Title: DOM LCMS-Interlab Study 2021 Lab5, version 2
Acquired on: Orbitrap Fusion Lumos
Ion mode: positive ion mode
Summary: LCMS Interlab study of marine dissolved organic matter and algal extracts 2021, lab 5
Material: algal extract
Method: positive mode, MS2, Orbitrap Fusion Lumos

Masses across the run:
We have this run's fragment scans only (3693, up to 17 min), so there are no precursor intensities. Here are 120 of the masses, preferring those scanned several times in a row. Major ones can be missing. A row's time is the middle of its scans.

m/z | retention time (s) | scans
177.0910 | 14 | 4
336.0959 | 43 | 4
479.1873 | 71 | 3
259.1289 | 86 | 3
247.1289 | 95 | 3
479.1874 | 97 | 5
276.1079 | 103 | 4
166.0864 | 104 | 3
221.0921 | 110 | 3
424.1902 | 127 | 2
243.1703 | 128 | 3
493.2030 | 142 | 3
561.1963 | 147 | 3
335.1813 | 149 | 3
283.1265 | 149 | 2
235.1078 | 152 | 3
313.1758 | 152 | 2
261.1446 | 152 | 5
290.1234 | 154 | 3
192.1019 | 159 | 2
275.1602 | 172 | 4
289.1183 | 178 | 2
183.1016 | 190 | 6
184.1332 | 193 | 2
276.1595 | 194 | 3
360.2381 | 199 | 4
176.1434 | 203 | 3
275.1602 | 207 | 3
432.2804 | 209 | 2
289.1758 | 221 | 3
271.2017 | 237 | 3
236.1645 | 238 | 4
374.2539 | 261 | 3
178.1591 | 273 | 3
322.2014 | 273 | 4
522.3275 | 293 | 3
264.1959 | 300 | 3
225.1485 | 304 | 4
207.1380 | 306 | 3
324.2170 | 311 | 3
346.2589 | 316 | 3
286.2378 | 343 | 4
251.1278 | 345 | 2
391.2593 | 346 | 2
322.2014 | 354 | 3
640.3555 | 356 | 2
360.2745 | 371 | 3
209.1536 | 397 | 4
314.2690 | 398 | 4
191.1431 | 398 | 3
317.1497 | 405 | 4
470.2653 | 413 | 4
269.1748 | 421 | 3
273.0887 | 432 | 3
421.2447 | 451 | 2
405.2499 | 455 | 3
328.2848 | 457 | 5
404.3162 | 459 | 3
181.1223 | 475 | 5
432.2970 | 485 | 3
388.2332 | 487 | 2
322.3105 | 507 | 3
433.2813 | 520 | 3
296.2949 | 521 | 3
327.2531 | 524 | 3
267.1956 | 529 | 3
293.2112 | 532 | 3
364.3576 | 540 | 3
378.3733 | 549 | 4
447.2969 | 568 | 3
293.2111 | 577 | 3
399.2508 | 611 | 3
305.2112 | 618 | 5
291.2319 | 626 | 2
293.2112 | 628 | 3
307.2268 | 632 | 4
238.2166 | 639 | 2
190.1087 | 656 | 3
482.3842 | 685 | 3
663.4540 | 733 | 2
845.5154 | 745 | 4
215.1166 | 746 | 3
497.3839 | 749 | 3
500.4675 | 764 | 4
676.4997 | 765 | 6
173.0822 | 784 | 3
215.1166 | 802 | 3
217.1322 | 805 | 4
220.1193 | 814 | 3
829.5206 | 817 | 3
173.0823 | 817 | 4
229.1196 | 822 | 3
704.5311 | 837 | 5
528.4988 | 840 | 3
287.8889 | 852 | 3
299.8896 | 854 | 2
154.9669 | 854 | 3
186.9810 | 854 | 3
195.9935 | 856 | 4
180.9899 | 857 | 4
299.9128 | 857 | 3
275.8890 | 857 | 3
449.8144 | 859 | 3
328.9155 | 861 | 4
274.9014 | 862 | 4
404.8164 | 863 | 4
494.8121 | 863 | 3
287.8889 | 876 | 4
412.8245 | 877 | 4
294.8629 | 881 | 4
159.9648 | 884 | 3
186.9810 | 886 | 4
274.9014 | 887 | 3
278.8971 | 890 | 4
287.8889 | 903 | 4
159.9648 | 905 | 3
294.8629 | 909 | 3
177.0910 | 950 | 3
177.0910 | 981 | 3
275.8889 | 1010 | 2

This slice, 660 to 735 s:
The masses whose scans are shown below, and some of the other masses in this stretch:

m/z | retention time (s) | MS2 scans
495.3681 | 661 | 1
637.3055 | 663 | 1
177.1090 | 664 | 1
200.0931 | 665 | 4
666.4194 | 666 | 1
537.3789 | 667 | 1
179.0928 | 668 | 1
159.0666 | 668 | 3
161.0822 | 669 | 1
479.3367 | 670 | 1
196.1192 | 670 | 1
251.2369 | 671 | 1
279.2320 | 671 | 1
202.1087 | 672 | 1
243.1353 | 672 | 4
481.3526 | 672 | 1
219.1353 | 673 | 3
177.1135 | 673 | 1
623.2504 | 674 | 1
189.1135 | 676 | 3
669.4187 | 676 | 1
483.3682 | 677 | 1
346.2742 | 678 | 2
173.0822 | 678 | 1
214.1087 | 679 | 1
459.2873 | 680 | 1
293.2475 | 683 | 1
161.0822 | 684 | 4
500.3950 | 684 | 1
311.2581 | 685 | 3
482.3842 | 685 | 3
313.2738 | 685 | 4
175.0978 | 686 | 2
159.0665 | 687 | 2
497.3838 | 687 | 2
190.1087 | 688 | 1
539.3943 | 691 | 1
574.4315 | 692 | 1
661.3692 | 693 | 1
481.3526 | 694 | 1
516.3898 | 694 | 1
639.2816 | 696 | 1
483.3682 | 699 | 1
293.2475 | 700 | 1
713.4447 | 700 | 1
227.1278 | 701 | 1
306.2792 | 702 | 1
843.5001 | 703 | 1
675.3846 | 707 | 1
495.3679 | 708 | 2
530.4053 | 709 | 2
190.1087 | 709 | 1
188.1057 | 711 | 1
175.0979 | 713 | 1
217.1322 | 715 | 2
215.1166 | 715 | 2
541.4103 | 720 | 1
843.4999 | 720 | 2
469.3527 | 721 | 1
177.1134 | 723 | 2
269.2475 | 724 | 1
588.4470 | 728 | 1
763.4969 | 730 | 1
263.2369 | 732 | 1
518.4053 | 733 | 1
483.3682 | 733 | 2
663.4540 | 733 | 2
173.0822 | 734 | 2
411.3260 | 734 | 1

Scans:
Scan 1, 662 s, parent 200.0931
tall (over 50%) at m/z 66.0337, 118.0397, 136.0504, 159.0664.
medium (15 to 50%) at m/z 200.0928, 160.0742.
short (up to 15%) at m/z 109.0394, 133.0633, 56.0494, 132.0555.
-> Composition C10H10N5+; not identified further. Estimated probability 1.00.
Peaks: 200.0928: precursor; 160.0742: C8H8N4+•; 159.0664: C8H7N4+; 133.0633: C7H7N3+•; 132.0555: C7H6N3+; 118.0397: C6H4N3+; 66.0337: C4H4N+; 56.0494: C3H6N+

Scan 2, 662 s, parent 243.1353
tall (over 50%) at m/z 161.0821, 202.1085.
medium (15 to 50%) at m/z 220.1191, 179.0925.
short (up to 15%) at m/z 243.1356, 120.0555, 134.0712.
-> Composition C12H15N6+; not identified further. Another ion of the same compound would help confirm this. Estimated probability 0.98.
Peaks: 243.1356: precursor; 202.1085: C10H12N5+; 161.0821: C8H9N4+; 120.0555: C6H6N3+

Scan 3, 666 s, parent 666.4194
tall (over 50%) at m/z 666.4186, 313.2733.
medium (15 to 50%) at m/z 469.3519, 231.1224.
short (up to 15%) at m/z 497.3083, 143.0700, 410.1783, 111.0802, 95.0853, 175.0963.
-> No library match. Ranked ion formulas (unconfirmed): C36H60NO10+ 0.16. Small ions: 143.0700 C7H11O3+.

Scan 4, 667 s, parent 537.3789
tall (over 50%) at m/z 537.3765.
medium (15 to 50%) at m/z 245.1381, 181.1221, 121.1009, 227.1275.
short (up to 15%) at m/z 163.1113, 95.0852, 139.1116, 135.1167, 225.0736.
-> Ion formula probably C31H53O7+. Estimated probability 0.58.
Peaks: 537.3765: precursor; 245.1381: C12H21O5+; 227.1275: C12H19O4+; 181.1221: C11H17O2+; 163.1113: C11H15O+; 139.1116: C9H15O+; 135.1167: C10H15+; 121.1009: C9H13+; 95.0852: C7H11+

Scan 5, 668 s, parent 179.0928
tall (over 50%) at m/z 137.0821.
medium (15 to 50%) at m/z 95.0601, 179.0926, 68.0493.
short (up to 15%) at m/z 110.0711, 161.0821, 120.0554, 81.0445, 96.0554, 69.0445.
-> Composition C8H11N4O+; not identified further. Estimated probability 1.00.
Peaks: 179.0926: precursor; 161.0821: C8H9N4+; 137.0821: C6H9N4+; 120.0554: C6H6N3+; 110.0711: C5H8N3+; 96.0554: C4H6N3+; 95.0601: C5H7N2+; 81.0445: C4H5N2+; 69.0445: C3H5N2+; 68.0493: C4H6N+

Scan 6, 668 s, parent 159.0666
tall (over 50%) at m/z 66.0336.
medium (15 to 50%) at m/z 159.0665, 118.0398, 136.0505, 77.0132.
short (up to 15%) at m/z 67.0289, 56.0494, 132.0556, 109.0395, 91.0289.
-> Composition C8H7N4+; not identified further. Estimated probability 0.94.
Peaks: 159.0665: precursor; 132.0556: C7H6N3+; 118.0398: C6H4N3+; 77.0132: C4HN2+; 67.0289: C3H3N2+; 66.0336: C4H4N+

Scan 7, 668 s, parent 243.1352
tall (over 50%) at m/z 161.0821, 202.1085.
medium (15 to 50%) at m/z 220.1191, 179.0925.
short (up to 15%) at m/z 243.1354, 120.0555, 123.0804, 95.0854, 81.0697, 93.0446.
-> Composition C12H15N6+; not identified further. Another ion of the same compound would help confirm this. Estimated probability 0.98.
Peaks: 243.1354: precursor; 202.1085: C10H12N5+; 161.0821: C8H9N4+; 120.0555: C6H6N3+

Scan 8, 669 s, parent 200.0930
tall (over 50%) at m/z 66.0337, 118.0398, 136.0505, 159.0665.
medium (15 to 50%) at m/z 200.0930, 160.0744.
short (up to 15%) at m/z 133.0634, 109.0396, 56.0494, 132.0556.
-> Composition C10H10N5+; not identified further. Estimated probability 1.00.
Peaks: 200.0930: precursor; 160.0744: C8H8N4+•; 159.0665: C8H7N4+; 133.0634: C7H7N3+•; 132.0556: C7H6N3+; 118.0398: C6H4N3+; 66.0337: C4H4N+; 56.0494: C3H6N+

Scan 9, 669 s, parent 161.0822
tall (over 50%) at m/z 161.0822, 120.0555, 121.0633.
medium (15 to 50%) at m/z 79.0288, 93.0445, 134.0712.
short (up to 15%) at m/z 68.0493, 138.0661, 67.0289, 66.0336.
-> Composition C8H9N4+; not identified further. Estimated probability 1.00.
Peaks: 161.0822: precursor; 134.0712: C7H8N3+; 121.0633: C6H7N3+•; 120.0555: C6H6N3+; 93.0445: C5H5N2+; 79.0288: C4H3N2+; 68.0493: C4H6N+; 67.0289: C3H3N2+; 66.0336: C4H4N+

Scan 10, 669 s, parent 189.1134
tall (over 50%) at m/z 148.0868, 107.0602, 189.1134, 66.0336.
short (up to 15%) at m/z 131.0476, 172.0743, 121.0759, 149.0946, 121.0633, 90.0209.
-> Composition C10H13N4+; not identified further. Estimated probability 1.00.
Peaks: 189.1134: precursor; 148.0868: C8H10N3+; 107.0602: C6H7N2+; 66.0336: C4H4N+

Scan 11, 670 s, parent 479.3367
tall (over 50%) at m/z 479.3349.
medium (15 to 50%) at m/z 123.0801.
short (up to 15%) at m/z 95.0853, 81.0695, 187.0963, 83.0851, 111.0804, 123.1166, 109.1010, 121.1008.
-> Composition C28H47O6+; not identified further. A better scan would help confirm this. Estimated probability 0.97.
Peaks: 479.3349: precursor; 187.0963: C9H15O4+; 123.1166: C9H15+; 123.0801: C8H11O+; 121.1008: C9H13+; 111.0804: C7H11O+; 109.1010: C8H13+; 95.0853: C7H11+; 83.0851: C6H11+; 81.0695: C6H9+

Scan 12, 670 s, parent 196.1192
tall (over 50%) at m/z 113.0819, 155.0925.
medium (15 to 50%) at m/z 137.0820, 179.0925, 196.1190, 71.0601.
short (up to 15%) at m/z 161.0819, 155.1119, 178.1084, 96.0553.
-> Composition C8H14N5O+; not identified further. Estimated probability 0.99.
Peaks: 196.1190: precursor; 179.0925: C8H11N4O+; 178.1084: C8H12N5+; 161.0819: C8H9N4+; 155.0925: C6H11N4O+; 137.0820: C6H9N4+; 113.0819: C4H9N4+; 96.0553: C4H6N3+; 71.0601: C3H7N2+

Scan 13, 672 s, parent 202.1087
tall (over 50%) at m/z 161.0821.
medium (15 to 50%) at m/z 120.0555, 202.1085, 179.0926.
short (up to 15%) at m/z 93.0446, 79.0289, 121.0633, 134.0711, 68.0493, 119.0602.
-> Composition C10H12N5+; not identified further. Estimated probability 0.99.
Peaks: 202.1085: precursor; 161.0821: C8H9N4+; 134.0711: C7H8N3+; 120.0555: C6H6N3+; 93.0446: C5H5N2+; 79.0289: C4H3N2+; 68.0493: C4H6N+

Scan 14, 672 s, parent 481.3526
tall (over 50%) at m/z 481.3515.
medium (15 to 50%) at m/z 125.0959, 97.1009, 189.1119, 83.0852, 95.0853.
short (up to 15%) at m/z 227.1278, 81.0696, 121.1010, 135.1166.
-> Ion formula probably C28H49O6+. Estimated probability 0.81.
Peaks: 481.3515: precursor; 227.1278: C12H19O4+; 189.1119: C9H17O4+; 135.1166: C10H15+; 125.0959: C8H13O+; 121.1010: C9H13+; 97.1009: C7H13+; 95.0853: C7H11+; 83.0852: C6H11+; 81.0696: C6H9+

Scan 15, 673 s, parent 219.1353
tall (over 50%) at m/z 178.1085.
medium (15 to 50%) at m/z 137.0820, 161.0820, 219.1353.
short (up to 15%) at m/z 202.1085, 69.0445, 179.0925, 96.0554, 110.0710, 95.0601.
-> Composition C10H15N6+; not identified further. Estimated probability 1.00.
Peaks: 219.1353: precursor; 202.1085: C10H12N5+; 178.1085: C8H12N5+; 161.0820: C8H9N4+; 137.0820: C6H9N4+; 110.0710: C5H8N3+; 96.0554: C4H6N3+; 95.0601: C5H7N2+; 69.0445: C3H5N2+

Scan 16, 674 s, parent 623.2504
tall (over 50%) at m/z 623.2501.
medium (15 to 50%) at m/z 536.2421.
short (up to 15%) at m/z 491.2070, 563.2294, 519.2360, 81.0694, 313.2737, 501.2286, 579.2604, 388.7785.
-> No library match. No formula scored well. Precursor loses CO2 to 579.2604, C5H8O4 to 491.2070. Small ions: 81.0694 C6H9+.

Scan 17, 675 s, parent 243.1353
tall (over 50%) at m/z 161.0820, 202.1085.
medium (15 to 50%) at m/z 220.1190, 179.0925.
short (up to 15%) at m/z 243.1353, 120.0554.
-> Composition C12H15N6+; not identified further. Another ion of the same compound would help confirm this. Estimated probability 0.98.
Peaks: 243.1353: precursor; 202.1085: C10H12N5+; 161.0820: C8H9N4+; 120.0554: C6H6N3+

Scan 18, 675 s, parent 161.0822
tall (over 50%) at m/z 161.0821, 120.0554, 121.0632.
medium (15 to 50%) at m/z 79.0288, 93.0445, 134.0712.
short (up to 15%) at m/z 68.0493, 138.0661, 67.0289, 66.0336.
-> Composition C8H9N4+; not identified further. Estimated probability 1.00.
Peaks: 161.0821: precursor; 134.0712: C7H8N3+; 121.0632: C6H7N3+•; 120.0554: C6H6N3+; 93.0445: C5H5N2+; 79.0288: C4H3N2+; 68.0493: C4H6N+; 67.0289: C3H3N2+; 66.0336: C4H4N+

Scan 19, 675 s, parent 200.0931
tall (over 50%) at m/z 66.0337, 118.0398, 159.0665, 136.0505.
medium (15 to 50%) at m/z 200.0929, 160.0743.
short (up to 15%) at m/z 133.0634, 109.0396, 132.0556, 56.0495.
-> Composition C10H10N5+; not identified further. Estimated probability 1.00.
Peaks: 200.0929: precursor; 160.0743: C8H8N4+•; 159.0665: C8H7N4+; 133.0634: C7H7N3+•; 132.0556: C7H6N3+; 118.0398: C6H4N3+; 66.0337: C4H4N+; 56.0495: C3H6N+

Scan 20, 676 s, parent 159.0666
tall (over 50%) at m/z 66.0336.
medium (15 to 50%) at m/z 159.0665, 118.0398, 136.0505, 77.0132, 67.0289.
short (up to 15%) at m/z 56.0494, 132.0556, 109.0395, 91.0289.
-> Composition C8H7N4+; not identified further. Estimated probability 0.94.
Peaks: 159.0665: precursor; 132.0556: C7H6N3+; 118.0398: C6H4N3+; 77.0132: C4HN2+; 67.0289: C3H3N2+; 66.0336: C4H4N+

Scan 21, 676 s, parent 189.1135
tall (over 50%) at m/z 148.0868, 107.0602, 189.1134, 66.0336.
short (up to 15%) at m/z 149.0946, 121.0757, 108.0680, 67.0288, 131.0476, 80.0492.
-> Composition C10H13N4+; not identified further. Estimated probability 1.00.
Peaks: 189.1134: precursor; 148.0868: C8H10N3+; 107.0602: C6H7N2+; 66.0336: C4H4N+

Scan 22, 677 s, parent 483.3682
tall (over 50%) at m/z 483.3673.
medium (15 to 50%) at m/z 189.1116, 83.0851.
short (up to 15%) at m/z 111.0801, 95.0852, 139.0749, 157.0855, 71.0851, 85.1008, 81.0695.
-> Ion formula probably C28H51O6+.
Peaks: 483.3673: precursor; 189.1116: C9H17O4+; 157.0855: C8H13O3+; 139.0749: C8H11O2+; 111.0801: C7H11O+; 95.0852: C7H11+; 85.1008: C6H13+; 83.0851: C6H11+; 81.0695: C6H9+; 71.0851: C5H11+

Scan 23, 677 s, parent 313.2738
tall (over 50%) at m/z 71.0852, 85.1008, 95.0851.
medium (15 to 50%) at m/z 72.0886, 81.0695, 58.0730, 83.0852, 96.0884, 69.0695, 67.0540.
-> Composition C19H37O3+; not identified further. Estimated probability 1.00.
Peaks: 95.0851: C7H11+; 85.1008: C6H13+; 83.0852: C6H11+; 81.0695: C6H9+; 71.0852: C5H11+; 69.0695: C5H9+; 67.0540: C5H7+

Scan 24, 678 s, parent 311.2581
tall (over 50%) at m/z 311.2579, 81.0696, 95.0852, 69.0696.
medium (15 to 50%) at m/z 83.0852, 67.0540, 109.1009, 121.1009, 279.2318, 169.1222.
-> Composition C19H35O3+; not identified further. Estimated probability 1.00. Likely class: Fatty Acyls.
Peaks: 311.2579: precursor; 279.2318: C18H31O2+; 169.1222: C10H17O2+; 121.1009: C9H13+; 109.1009: C8H13+; 95.0852: C7H11+; 83.0852: C6H11+; 81.0696: C6H9+; 69.0696: C5H9+; 67.0540: C5H7+

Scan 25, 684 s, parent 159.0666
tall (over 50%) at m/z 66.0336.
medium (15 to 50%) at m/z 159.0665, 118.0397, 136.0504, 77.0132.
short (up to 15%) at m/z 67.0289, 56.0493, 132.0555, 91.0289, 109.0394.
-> Ion formula probably C8H7N4+. Estimated probability 0.66.
Peaks: 159.0665: precursor; 132.0555: C7H6N3+; 118.0397: C6H4N3+; 91.0289: C5H3N2+; 77.0132: C4HN2+; 67.0289: C3H3N2+; 66.0336: C4H4N+

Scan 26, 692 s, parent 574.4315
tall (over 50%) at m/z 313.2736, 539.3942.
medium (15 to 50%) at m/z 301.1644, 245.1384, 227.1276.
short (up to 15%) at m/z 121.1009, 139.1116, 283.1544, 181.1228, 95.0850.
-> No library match. Ranked ion formulas (unconfirmed): C31H60NO8+ 0.81. Under C31H60NO8+: assigned ions: 539.3942 C31H55O7+, 313.2736 C19H37O3+, 301.1644 C15H25O6+, 283.1544 C15H23O5+, 245.1384 C12H21O5+, 227.1276 C12H19O4+, 181.1228 C11H17O2+, 139.1116 C9H15O+, 121.1009 C9H13+, 95.0850 C7H11+. Precursor loses H2O + NH3 to 539.3942.

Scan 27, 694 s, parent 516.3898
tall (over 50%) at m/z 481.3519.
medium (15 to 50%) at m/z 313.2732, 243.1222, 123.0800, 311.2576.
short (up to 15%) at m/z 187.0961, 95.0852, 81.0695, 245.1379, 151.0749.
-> Ion formula probably C28H54NO7+.
Peaks: 481.3519: C28H49O6+; 313.2732: C19H37O3+; 311.2576: C19H35O3+; 245.1379: C12H21O5+; 243.1222: C12H19O5+; 187.0961: C9H15O4+; 151.0749: C9H11O2+; 123.0800: C8H11O+; 95.0852: C7H11+; 81.0695: C6H9+

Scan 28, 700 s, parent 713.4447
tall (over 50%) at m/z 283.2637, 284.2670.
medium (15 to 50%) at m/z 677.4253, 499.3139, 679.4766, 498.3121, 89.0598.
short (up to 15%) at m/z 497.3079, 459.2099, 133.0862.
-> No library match. No formula scored well. Small ions: 89.0598 C4H9O2+.

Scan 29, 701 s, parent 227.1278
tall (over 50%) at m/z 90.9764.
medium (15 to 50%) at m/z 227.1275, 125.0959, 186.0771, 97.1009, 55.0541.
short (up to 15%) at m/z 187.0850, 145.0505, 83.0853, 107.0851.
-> Ion formula probably C12H19O4+. This spectrum alone may not be enough to confirm it. Some main peaks are unassigned, so the spectrum may be mixed.

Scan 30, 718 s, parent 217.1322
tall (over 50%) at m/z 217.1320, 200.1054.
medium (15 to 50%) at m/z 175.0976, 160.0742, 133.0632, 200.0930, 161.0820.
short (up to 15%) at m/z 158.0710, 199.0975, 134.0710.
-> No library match. No formula scored well. Precursor loses NH3 to 200.1054. Small ions: 161.0820 C8H9N4+, 158.0710 C9H8N3+.

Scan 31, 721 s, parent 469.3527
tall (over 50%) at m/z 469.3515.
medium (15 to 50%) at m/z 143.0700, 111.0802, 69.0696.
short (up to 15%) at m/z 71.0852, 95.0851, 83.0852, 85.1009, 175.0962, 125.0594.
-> Ion formula probably C27H49O6+.
Peaks: 469.3515: precursor; 175.0962: C8H15O4+; 143.0700: C7H11O3+; 125.0594: C7H9O2+; 111.0802: C7H11O+; 95.0851: C7H11+; 85.1009: C6H13+; 83.0852: C6H11+; 71.0852: C5H11+; 69.0696: C5H9+

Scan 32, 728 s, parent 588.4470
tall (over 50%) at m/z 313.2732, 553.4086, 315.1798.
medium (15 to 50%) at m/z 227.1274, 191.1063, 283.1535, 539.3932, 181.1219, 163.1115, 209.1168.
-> Tentatively CCCCCCCCCCCC(=O)OCC(COC(=O)CCCCCCCCCCC)OC(=O)CCC(=O)OC or a related isomer (C32H58O8, [M+NH4]+). Estimated probability 0.52.
Peaks: 553.4086: C32H57O7+; 539.3932: C31H55O7+; 315.1798: C16H27O6+; 313.2732: C19H37O3+; 283.1535: C15H23O5+; 227.1274: C12H19O4+; 209.1168: C12H17O3+; 191.1063: C12H15O2+; 181.1219: C11H17O2+; 163.1115: C11H15O+

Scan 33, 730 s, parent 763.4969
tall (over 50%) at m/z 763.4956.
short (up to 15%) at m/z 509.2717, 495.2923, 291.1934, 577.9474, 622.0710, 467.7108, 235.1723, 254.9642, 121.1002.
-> Ion formula probably C41H72NaO11+. Estimated probability 0.51.
Peaks: 763.4956: precursor; 509.2717: C25H42NaO9+; 495.2923: C25H44NaO8+; 291.1934: C16H28NaO3+; 121.1002: C9H13+

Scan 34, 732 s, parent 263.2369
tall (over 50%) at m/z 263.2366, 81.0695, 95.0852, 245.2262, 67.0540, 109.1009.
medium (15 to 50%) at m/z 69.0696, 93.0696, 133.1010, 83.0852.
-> Composition C18H31O+; not identified further. Estimated probability 1.00. Likely class: Fatty Acyls.
Peaks: 263.2366: precursor; 245.2262: C18H29+; 133.1010: C10H13+; 109.1009: C8H13+; 95.0852: C7H11+; 93.0696: C7H9+; 83.0852: C6H11+; 81.0695: C6H9+; 69.0696: C5H9+; 67.0540: C5H7+

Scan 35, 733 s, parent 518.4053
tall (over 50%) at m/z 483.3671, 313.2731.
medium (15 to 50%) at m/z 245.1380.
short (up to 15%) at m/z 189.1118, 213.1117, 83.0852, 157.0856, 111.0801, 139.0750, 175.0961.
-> Ion formula probably C28H56NO7+.
Peaks: 483.3671: C28H51O6+; 313.2731: C19H37O3+; 245.1380: C12H21O5+; 213.1117: C11H17O4+; 189.1118: C9H17O4+; 157.0856: C8H13O3+; 139.0750: C8H11O2+; 111.0801: C7H11O+; 83.0852: C6H11+

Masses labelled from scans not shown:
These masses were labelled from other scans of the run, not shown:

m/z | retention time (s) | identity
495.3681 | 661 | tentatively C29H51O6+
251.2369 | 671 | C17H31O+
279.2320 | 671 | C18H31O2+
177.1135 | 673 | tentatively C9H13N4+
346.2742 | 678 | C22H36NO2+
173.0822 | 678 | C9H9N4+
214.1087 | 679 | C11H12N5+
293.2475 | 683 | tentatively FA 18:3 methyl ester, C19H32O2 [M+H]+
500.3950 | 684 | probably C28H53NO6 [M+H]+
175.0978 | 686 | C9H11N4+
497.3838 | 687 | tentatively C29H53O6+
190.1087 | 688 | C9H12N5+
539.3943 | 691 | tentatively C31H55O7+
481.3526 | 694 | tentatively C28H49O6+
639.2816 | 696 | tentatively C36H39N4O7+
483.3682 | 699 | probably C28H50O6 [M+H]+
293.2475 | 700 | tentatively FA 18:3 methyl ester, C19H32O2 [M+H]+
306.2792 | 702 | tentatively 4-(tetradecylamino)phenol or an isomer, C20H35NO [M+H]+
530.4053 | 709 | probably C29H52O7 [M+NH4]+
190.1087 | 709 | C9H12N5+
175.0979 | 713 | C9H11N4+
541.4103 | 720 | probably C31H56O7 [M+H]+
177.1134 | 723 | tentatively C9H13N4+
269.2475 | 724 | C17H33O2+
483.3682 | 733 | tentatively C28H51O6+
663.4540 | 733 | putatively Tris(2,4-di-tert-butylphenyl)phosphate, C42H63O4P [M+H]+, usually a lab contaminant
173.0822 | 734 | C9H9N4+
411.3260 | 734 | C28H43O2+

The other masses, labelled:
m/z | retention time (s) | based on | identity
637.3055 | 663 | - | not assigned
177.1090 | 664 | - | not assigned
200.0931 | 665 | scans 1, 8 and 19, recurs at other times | C10H10N5+ (perhaps background, or a peak's tail)
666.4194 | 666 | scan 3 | not assigned
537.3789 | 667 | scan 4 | tentatively C31H53O7+
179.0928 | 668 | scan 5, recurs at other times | C8H11N4O+ (perhaps background, or a peak's tail)
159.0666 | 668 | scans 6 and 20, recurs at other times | C8H7N4+ (perhaps background, or a peak's tail)
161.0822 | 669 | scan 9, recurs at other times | C8H9N4+ (perhaps background, or a peak's tail)
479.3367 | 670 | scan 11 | probably C28H47O6+
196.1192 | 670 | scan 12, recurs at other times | C8H14N5O+ (perhaps background, or a peak's tail)
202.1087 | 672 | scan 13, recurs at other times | C10H12N5+ (perhaps background, or a peak's tail)
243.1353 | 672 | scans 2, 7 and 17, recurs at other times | probably C12H15N6+ (perhaps background, or a peak's tail)
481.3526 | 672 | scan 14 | tentatively C28H49O6+
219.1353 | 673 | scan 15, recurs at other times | C10H15N6+ (perhaps background, or a peak's tail)
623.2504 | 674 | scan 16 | not assigned
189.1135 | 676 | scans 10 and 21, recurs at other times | C10H13N4+ (perhaps background, or a peak's tail)
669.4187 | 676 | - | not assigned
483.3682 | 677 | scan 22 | tentatively C28H51O6+
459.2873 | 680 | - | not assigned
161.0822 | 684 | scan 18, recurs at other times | C8H9N4+ (perhaps background, or a peak's tail)
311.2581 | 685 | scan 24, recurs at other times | C19H35O3+ (perhaps background, or a peak's tail)
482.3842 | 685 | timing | probably [M+H-H2O]+ of the molecule that gives 500.3950 (C28H53NO6)
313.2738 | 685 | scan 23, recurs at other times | C19H37O3+ (perhaps background, or a peak's tail)
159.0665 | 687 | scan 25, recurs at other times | tentatively C8H7N4+ (perhaps background, or a peak's tail)
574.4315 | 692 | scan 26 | not assigned
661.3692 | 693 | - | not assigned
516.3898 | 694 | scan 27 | tentatively C28H54NO7+
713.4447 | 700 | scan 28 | not assigned
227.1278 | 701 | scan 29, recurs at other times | tentatively C12H19O4+ (the spectrum may be mixed) (perhaps background, or a peak's tail)
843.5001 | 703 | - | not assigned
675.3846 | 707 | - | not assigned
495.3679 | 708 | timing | probably [M+H-H2O]+ of the molecule that gives 530.4053 (C29H52O7)
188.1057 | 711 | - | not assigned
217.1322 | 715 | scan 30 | not assigned
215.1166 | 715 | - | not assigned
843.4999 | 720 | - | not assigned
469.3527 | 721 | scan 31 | tentatively C27H49O6+
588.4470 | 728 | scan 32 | tentatively CCCCCCCCCCCC(=O)OCC(COC(=O)CCCCCCCCCCC)OC(=O)CCC(=O)OC or an isomer, C32H58O8 [M+NH4]+
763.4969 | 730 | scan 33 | tentatively C41H72NaO11+
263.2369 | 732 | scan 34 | C18H31O+
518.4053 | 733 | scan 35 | tentatively C28H56NO7+

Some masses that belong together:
- At 684 s, 2 masses probably come from one molecule, C28H53NO6: 500.3950 [M+H]+ and 482.3842 [M+H-H2O]+.
- At 709 s, 2 masses probably come from one molecule, C29H52O7: 530.4053 [M+NH4]+ and 495.3679 [M+H-H2O]+.